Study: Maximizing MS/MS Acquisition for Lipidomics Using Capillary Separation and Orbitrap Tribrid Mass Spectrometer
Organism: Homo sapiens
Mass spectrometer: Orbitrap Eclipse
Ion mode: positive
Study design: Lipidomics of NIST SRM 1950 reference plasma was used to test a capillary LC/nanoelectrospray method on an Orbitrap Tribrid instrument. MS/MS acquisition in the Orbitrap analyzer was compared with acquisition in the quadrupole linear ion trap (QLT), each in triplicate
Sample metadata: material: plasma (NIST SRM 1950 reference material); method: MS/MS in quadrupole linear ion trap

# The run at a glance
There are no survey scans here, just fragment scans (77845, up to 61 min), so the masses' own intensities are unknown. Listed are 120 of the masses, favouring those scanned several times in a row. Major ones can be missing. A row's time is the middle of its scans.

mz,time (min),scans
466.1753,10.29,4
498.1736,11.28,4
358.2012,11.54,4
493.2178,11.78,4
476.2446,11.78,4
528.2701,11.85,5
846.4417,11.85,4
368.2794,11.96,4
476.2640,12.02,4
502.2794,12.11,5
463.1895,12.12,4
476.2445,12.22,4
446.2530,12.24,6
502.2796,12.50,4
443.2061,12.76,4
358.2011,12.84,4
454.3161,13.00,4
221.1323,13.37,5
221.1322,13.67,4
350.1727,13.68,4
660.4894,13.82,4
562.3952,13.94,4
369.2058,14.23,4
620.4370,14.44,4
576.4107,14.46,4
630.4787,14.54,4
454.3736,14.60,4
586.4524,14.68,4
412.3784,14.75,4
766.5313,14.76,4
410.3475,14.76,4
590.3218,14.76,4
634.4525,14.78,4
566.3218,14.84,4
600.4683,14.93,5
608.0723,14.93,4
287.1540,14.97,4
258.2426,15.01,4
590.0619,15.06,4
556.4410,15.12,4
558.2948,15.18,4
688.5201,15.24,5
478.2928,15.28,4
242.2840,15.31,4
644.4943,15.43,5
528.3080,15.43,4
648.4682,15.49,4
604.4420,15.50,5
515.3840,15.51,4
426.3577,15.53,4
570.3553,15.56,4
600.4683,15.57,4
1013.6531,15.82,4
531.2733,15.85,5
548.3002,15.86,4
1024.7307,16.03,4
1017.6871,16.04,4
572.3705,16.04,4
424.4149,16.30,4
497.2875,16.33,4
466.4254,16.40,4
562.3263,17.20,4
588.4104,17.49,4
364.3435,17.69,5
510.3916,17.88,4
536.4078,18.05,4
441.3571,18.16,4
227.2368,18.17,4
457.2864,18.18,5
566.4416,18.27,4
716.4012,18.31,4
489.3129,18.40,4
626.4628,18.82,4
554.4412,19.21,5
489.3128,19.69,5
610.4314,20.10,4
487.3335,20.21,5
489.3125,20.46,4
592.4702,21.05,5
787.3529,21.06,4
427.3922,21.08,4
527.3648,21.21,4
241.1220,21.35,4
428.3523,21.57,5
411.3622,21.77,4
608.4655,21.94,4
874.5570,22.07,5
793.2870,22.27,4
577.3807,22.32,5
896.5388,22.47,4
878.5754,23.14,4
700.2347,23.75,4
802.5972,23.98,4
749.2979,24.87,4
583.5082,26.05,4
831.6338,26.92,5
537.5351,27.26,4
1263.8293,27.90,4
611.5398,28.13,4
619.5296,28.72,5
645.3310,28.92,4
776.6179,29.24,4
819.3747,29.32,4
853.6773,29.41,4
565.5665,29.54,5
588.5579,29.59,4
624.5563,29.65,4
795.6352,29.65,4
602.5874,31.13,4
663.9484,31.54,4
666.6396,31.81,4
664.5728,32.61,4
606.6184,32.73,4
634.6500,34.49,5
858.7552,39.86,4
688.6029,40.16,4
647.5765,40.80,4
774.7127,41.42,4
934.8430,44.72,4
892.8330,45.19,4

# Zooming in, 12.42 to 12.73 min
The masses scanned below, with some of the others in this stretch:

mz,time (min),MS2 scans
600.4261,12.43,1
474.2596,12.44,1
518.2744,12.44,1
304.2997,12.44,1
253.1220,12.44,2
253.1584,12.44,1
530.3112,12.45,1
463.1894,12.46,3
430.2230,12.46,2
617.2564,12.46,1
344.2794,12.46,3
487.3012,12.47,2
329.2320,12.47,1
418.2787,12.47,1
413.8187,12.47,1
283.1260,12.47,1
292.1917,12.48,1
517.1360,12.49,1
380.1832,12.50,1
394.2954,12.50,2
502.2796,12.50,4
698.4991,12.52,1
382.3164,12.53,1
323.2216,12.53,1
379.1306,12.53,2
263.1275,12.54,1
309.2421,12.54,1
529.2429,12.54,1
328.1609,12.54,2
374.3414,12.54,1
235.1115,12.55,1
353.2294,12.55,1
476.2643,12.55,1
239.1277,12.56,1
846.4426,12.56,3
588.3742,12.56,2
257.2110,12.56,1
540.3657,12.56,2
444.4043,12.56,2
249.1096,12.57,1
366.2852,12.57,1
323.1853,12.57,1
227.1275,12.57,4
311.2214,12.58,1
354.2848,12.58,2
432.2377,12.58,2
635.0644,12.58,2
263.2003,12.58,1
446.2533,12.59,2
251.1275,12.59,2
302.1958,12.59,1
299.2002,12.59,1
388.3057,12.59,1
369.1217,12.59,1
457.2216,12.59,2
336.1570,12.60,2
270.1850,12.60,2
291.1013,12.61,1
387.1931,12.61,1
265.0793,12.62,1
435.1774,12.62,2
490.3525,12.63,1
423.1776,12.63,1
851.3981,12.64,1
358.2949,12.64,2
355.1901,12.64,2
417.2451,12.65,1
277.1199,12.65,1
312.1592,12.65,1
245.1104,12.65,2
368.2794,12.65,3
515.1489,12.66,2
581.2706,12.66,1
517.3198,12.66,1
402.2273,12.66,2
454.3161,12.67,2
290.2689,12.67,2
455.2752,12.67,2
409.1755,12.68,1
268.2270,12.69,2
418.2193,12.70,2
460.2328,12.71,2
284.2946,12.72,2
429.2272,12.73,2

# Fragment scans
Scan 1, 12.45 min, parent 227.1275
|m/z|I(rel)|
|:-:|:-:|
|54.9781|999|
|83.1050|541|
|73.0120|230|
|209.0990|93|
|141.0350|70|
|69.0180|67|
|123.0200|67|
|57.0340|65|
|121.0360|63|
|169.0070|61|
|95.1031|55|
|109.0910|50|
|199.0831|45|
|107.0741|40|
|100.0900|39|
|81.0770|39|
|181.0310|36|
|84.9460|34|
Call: The ion is C12H19O4+. A better scan would help confirm this. Some main peaks are unassigned, so the spectrum may be mixed.

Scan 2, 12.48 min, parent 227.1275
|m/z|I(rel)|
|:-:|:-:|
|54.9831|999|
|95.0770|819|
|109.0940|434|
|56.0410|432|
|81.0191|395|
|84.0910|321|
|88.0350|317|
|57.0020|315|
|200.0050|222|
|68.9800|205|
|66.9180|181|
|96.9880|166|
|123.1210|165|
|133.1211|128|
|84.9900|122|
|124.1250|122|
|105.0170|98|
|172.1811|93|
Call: Tentative composition C12H19O4+. A better scan would help confirm this. Some main peaks are unassigned, so the spectrum may be mixed.

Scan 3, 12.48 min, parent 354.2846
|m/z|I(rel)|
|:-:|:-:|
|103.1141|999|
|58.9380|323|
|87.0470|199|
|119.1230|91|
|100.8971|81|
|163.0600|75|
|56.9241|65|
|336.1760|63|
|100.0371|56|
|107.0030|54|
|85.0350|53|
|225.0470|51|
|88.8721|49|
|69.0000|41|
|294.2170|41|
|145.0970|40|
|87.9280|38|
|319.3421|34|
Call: Tentative composition C17H40NO6+. A better scan would help confirm this. Some main peaks are unassigned, so the spectrum may be mixed.

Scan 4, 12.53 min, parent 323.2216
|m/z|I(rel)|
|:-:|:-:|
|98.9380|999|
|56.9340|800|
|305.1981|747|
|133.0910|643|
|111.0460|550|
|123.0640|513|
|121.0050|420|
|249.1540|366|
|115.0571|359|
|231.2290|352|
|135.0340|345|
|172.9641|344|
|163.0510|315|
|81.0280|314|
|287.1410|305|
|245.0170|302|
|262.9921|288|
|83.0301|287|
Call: Tentative composition C19H31O4+. Some main peaks are unassigned, so the spectrum may be mixed.

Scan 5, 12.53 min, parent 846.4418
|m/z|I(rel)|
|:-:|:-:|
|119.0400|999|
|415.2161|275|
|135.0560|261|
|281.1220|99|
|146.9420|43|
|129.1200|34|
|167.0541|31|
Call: Tentative composition C48H64NO12+. This ion alone may not settle the call. Some main peaks are unassigned, so the spectrum may be mixed.

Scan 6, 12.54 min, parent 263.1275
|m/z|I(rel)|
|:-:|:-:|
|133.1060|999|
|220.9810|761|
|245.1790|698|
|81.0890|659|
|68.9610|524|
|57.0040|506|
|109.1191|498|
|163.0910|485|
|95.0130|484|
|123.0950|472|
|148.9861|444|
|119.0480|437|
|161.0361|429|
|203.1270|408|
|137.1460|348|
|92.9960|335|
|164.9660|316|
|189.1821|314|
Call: Tentative composition C15H19O4+. A better scan would help confirm this. Some main peaks are unassigned, so the spectrum may be mixed.

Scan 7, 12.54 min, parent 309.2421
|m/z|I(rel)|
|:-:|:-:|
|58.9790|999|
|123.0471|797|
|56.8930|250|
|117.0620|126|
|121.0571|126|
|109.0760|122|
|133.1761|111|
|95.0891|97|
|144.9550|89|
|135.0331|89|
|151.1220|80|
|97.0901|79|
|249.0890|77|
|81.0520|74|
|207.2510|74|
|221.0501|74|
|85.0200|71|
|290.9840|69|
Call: Unknown.

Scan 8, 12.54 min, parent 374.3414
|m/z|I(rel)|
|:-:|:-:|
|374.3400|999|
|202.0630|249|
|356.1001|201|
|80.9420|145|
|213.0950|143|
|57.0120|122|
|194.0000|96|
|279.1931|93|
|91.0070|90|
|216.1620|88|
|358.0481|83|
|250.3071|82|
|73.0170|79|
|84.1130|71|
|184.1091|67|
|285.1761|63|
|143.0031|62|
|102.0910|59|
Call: No confident match or formula.

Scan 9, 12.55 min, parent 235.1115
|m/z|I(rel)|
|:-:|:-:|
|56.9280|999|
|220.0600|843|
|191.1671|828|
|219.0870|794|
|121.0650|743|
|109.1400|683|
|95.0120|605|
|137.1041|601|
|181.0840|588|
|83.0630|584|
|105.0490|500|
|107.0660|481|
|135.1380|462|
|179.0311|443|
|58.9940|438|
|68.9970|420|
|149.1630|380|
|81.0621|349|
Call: Unknown.

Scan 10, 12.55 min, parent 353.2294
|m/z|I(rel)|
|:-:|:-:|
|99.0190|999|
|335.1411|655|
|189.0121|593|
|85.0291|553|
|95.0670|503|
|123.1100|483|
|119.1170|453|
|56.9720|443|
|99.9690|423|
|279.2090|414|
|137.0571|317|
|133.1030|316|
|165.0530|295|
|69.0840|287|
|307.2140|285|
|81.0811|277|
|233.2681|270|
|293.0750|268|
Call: Not annotated.

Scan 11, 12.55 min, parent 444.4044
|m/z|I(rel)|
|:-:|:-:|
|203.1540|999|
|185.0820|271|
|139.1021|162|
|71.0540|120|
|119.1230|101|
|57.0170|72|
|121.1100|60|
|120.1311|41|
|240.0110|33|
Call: The ion is C26H54NO4+. A better scan would help confirm this. Some main peaks are unassigned, so the spectrum may be mixed.

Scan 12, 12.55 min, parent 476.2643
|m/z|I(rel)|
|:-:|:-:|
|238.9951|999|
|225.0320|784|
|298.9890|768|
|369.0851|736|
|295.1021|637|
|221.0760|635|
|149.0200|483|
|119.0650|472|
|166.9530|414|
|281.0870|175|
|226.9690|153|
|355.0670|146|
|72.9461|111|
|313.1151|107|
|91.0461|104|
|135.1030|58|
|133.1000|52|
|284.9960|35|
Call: Reads as siloxane background ion. A better scan would help confirm this.

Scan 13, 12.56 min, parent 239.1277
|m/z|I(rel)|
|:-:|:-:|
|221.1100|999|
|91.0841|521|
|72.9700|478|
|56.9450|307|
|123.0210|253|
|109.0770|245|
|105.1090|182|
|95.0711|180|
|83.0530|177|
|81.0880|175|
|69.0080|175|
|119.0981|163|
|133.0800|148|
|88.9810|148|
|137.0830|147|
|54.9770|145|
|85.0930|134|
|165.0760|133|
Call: Tentative composition C13H19O4+. This ion alone may not settle the call. Some main peaks are unassigned, so the spectrum may be mixed.

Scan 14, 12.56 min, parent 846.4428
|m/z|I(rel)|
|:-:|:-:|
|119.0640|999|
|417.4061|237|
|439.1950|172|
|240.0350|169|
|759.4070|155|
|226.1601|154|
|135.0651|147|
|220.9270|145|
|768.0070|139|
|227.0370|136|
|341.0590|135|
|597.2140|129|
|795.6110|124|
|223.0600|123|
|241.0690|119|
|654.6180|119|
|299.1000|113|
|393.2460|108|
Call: Tentative composition C48H64NO12+. This ion alone may not settle the call.

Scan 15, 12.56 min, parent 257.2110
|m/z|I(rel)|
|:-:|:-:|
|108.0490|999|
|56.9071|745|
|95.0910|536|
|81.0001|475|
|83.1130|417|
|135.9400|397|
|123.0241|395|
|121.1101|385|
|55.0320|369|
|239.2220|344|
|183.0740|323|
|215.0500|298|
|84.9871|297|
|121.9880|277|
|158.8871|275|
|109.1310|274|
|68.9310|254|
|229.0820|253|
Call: No annotation.

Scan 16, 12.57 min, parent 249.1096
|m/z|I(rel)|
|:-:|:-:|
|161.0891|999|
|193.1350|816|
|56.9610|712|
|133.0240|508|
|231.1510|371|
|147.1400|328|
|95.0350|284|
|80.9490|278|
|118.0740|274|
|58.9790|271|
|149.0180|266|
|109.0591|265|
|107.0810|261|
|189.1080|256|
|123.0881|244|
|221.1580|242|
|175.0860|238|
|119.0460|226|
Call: The ion is C12H18NaO4+. This ion alone may not settle the call. Some main peaks are unassigned, so the spectrum may be mixed.

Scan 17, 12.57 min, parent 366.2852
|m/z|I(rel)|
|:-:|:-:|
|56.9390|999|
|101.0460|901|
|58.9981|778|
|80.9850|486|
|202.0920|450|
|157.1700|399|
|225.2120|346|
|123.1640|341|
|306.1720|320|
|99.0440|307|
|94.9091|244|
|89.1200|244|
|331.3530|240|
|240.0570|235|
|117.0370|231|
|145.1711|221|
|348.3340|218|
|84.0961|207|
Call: No confident match or formula.

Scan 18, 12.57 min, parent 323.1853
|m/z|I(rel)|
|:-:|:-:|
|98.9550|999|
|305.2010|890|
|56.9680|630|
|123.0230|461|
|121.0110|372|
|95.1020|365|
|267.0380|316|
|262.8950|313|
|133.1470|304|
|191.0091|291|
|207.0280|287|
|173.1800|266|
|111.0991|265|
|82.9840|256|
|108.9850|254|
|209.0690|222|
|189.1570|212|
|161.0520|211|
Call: Unassigned.

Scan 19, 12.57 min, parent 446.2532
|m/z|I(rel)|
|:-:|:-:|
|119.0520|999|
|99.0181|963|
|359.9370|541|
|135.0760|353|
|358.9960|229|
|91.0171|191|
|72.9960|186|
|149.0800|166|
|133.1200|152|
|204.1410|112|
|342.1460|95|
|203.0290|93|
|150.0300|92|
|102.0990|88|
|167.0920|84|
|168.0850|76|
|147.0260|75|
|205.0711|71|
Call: The ion is C25H36NO6+. A better scan would help confirm this. Some main peaks are unassigned, so the spectrum may be mixed.

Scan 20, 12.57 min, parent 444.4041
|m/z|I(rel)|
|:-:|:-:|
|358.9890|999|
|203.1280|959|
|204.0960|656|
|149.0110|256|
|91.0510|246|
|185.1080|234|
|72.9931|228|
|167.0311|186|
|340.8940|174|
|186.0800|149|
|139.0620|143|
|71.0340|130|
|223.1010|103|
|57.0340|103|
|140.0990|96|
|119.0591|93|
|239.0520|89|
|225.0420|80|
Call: The ion is C26H54NO4+. A better scan would help confirm this. Some main peaks are unassigned, so the spectrum may be mixed.

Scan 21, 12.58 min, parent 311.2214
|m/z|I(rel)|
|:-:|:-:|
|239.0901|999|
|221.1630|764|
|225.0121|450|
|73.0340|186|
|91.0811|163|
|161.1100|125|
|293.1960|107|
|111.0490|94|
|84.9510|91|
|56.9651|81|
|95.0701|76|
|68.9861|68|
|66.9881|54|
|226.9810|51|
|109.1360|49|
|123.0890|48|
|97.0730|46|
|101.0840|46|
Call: Reads as siloxane background ion. A better scan would help confirm this.

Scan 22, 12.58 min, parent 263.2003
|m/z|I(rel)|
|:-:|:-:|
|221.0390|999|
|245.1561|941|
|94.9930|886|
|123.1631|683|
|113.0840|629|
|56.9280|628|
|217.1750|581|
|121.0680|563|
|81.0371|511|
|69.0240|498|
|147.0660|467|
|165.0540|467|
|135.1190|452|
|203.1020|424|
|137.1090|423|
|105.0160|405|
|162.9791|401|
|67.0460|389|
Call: Tentative composition C17H27O2+. A better scan would help confirm this. Some main peaks are unassigned, so the spectrum may be mixed.

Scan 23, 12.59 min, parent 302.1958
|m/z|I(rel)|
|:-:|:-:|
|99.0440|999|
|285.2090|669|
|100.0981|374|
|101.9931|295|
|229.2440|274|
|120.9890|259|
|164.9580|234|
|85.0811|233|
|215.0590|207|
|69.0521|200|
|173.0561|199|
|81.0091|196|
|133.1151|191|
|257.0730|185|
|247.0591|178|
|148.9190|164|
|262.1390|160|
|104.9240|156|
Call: Tentative composition C15H28NO5+. Some main peaks are unassigned, so the spectrum may be mixed.

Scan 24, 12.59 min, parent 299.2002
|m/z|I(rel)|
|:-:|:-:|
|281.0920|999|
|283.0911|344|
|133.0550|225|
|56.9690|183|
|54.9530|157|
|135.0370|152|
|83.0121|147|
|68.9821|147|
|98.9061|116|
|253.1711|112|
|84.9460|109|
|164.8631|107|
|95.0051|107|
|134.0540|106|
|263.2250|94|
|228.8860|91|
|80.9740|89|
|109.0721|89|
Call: Not annotated.

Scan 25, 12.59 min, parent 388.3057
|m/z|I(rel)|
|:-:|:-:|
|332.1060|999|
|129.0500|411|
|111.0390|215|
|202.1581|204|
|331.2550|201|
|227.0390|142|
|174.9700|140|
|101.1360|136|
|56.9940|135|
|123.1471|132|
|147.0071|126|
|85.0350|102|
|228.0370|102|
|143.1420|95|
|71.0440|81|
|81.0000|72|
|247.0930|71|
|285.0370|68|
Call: Tentative composition C21H42NO5+. Some main peaks are unassigned, so the spectrum may be mixed.

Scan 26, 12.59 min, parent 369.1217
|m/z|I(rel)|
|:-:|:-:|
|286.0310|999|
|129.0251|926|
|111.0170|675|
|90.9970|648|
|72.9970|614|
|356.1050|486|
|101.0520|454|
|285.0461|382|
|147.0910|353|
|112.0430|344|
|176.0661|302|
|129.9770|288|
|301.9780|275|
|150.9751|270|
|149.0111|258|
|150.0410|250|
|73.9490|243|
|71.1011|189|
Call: Unassigned.

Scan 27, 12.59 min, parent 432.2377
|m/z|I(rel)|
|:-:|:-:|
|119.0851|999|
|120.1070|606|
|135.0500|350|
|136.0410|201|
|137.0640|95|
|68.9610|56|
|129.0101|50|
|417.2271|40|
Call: Tentative composition C24H34NO6+. Some main peaks are unassigned, so the spectrum may be mixed.

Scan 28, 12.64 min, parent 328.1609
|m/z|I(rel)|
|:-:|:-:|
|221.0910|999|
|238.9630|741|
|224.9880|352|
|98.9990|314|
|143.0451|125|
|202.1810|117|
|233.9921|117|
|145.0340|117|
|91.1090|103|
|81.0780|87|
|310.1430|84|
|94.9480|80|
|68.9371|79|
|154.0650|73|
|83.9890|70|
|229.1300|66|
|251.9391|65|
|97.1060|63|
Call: Unknown.

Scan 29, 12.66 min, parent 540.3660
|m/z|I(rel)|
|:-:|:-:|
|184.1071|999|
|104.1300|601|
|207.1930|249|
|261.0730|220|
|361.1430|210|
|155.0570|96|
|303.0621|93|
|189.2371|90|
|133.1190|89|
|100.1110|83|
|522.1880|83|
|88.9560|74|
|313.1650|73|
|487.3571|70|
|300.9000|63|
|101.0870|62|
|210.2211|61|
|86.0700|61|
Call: Tentative composition C26H55NO8P+. A better scan would help confirm this. Some main peaks are unassigned, so the spectrum may be mixed.

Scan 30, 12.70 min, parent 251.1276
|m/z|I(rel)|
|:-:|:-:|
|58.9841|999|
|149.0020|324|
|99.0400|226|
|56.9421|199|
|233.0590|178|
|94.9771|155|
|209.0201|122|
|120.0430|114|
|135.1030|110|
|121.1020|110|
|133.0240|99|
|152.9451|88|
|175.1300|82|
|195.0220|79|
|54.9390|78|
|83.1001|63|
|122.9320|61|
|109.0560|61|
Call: The ion is C14H19O4+. A better scan would help confirm this. Some main peaks are unassigned, so the spectrum may be mixed.

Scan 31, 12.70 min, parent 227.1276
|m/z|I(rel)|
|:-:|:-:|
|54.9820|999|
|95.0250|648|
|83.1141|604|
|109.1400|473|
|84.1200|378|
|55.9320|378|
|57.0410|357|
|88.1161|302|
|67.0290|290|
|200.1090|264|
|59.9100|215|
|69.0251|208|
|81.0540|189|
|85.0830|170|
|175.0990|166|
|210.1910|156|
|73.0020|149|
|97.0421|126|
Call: The ion is C12H19O4+. A better scan would help confirm this. Some main peaks are unassigned, so the spectrum may be mixed.

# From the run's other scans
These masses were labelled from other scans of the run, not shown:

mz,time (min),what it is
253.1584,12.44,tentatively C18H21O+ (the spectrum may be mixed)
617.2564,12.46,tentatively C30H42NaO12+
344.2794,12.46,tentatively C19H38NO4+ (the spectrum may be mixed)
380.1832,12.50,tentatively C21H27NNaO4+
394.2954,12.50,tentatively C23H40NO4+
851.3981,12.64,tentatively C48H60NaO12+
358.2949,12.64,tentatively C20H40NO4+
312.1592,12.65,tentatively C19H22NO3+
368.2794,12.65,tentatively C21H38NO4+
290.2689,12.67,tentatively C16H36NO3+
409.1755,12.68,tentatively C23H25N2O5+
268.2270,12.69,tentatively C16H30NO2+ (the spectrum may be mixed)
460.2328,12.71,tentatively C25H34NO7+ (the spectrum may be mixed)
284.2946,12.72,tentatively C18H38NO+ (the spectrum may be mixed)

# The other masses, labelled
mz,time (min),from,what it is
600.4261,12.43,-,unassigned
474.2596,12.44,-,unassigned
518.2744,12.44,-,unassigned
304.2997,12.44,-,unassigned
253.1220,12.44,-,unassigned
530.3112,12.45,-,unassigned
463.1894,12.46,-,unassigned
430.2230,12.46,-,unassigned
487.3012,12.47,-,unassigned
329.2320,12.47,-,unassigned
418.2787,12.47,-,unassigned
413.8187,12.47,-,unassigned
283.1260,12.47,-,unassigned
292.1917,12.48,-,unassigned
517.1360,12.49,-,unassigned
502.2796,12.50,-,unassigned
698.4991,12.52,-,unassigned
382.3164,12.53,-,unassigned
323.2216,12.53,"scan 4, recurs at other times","tentatively C19H31O4+ (the spectrum may be mixed) (perhaps background, or a peak's tail)"
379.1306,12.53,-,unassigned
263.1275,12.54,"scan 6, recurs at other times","tentatively C15H19O4+ (the spectrum may be mixed) (perhaps background, or a peak's tail)"
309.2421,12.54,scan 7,unassigned
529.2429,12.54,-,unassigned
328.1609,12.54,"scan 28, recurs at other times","unassigned (perhaps background, or a peak's tail)"
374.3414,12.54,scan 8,unassigned
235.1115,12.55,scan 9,unassigned
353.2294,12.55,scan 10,unassigned
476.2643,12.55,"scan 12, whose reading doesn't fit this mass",unassigned
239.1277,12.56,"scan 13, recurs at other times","tentatively C13H19O4+ (the spectrum may be mixed) (perhaps background, or a peak's tail)"
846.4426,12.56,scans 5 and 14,tentatively C48H64NO12+ (the spectrum may be mixed)
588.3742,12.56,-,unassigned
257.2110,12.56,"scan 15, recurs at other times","unassigned (perhaps background, or a peak's tail)"
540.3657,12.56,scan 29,tentatively C26H55NO8P+ (the spectrum may be mixed)
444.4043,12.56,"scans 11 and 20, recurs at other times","probably C26H54NO4+ (the spectrum may be mixed) (perhaps background, or a peak's tail)"
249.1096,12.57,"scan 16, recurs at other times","probably C12H18NaO4+ (the spectrum may be mixed) (perhaps background, or a peak's tail)"
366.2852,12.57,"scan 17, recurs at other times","unassigned (perhaps background, or a peak's tail)"
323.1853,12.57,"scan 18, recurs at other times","unassigned (perhaps background, or a peak's tail)"
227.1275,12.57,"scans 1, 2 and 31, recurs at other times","probably C12H19O4+ (the spectrum may be mixed) (perhaps background, or a peak's tail)"
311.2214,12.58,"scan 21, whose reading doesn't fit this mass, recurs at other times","unassigned (perhaps background, or a peak's tail)"
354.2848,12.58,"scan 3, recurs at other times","tentatively C17H40NO6+ (the spectrum may be mixed) (perhaps background, or a peak's tail)"
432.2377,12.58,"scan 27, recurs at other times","tentatively C24H34NO6+ (the spectrum may be mixed) (perhaps background, or a peak's tail)"
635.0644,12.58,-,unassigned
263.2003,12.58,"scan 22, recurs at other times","tentatively C17H27O2+ (the spectrum may be mixed) (perhaps background, or a peak's tail)"
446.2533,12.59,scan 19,probably C25H36NO6+ (the spectrum may be mixed)
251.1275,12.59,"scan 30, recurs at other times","probably C14H19O4+ (the spectrum may be mixed) (perhaps background, or a peak's tail)"
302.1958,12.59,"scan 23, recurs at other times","tentatively C15H28NO5+ (the spectrum may be mixed) (perhaps background, or a peak's tail)"
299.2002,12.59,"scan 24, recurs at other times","unassigned (perhaps background, or a peak's tail)"
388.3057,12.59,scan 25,tentatively C21H42NO5+ (the spectrum may be mixed)
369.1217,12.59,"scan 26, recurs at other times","unassigned (perhaps background, or a peak's tail)"
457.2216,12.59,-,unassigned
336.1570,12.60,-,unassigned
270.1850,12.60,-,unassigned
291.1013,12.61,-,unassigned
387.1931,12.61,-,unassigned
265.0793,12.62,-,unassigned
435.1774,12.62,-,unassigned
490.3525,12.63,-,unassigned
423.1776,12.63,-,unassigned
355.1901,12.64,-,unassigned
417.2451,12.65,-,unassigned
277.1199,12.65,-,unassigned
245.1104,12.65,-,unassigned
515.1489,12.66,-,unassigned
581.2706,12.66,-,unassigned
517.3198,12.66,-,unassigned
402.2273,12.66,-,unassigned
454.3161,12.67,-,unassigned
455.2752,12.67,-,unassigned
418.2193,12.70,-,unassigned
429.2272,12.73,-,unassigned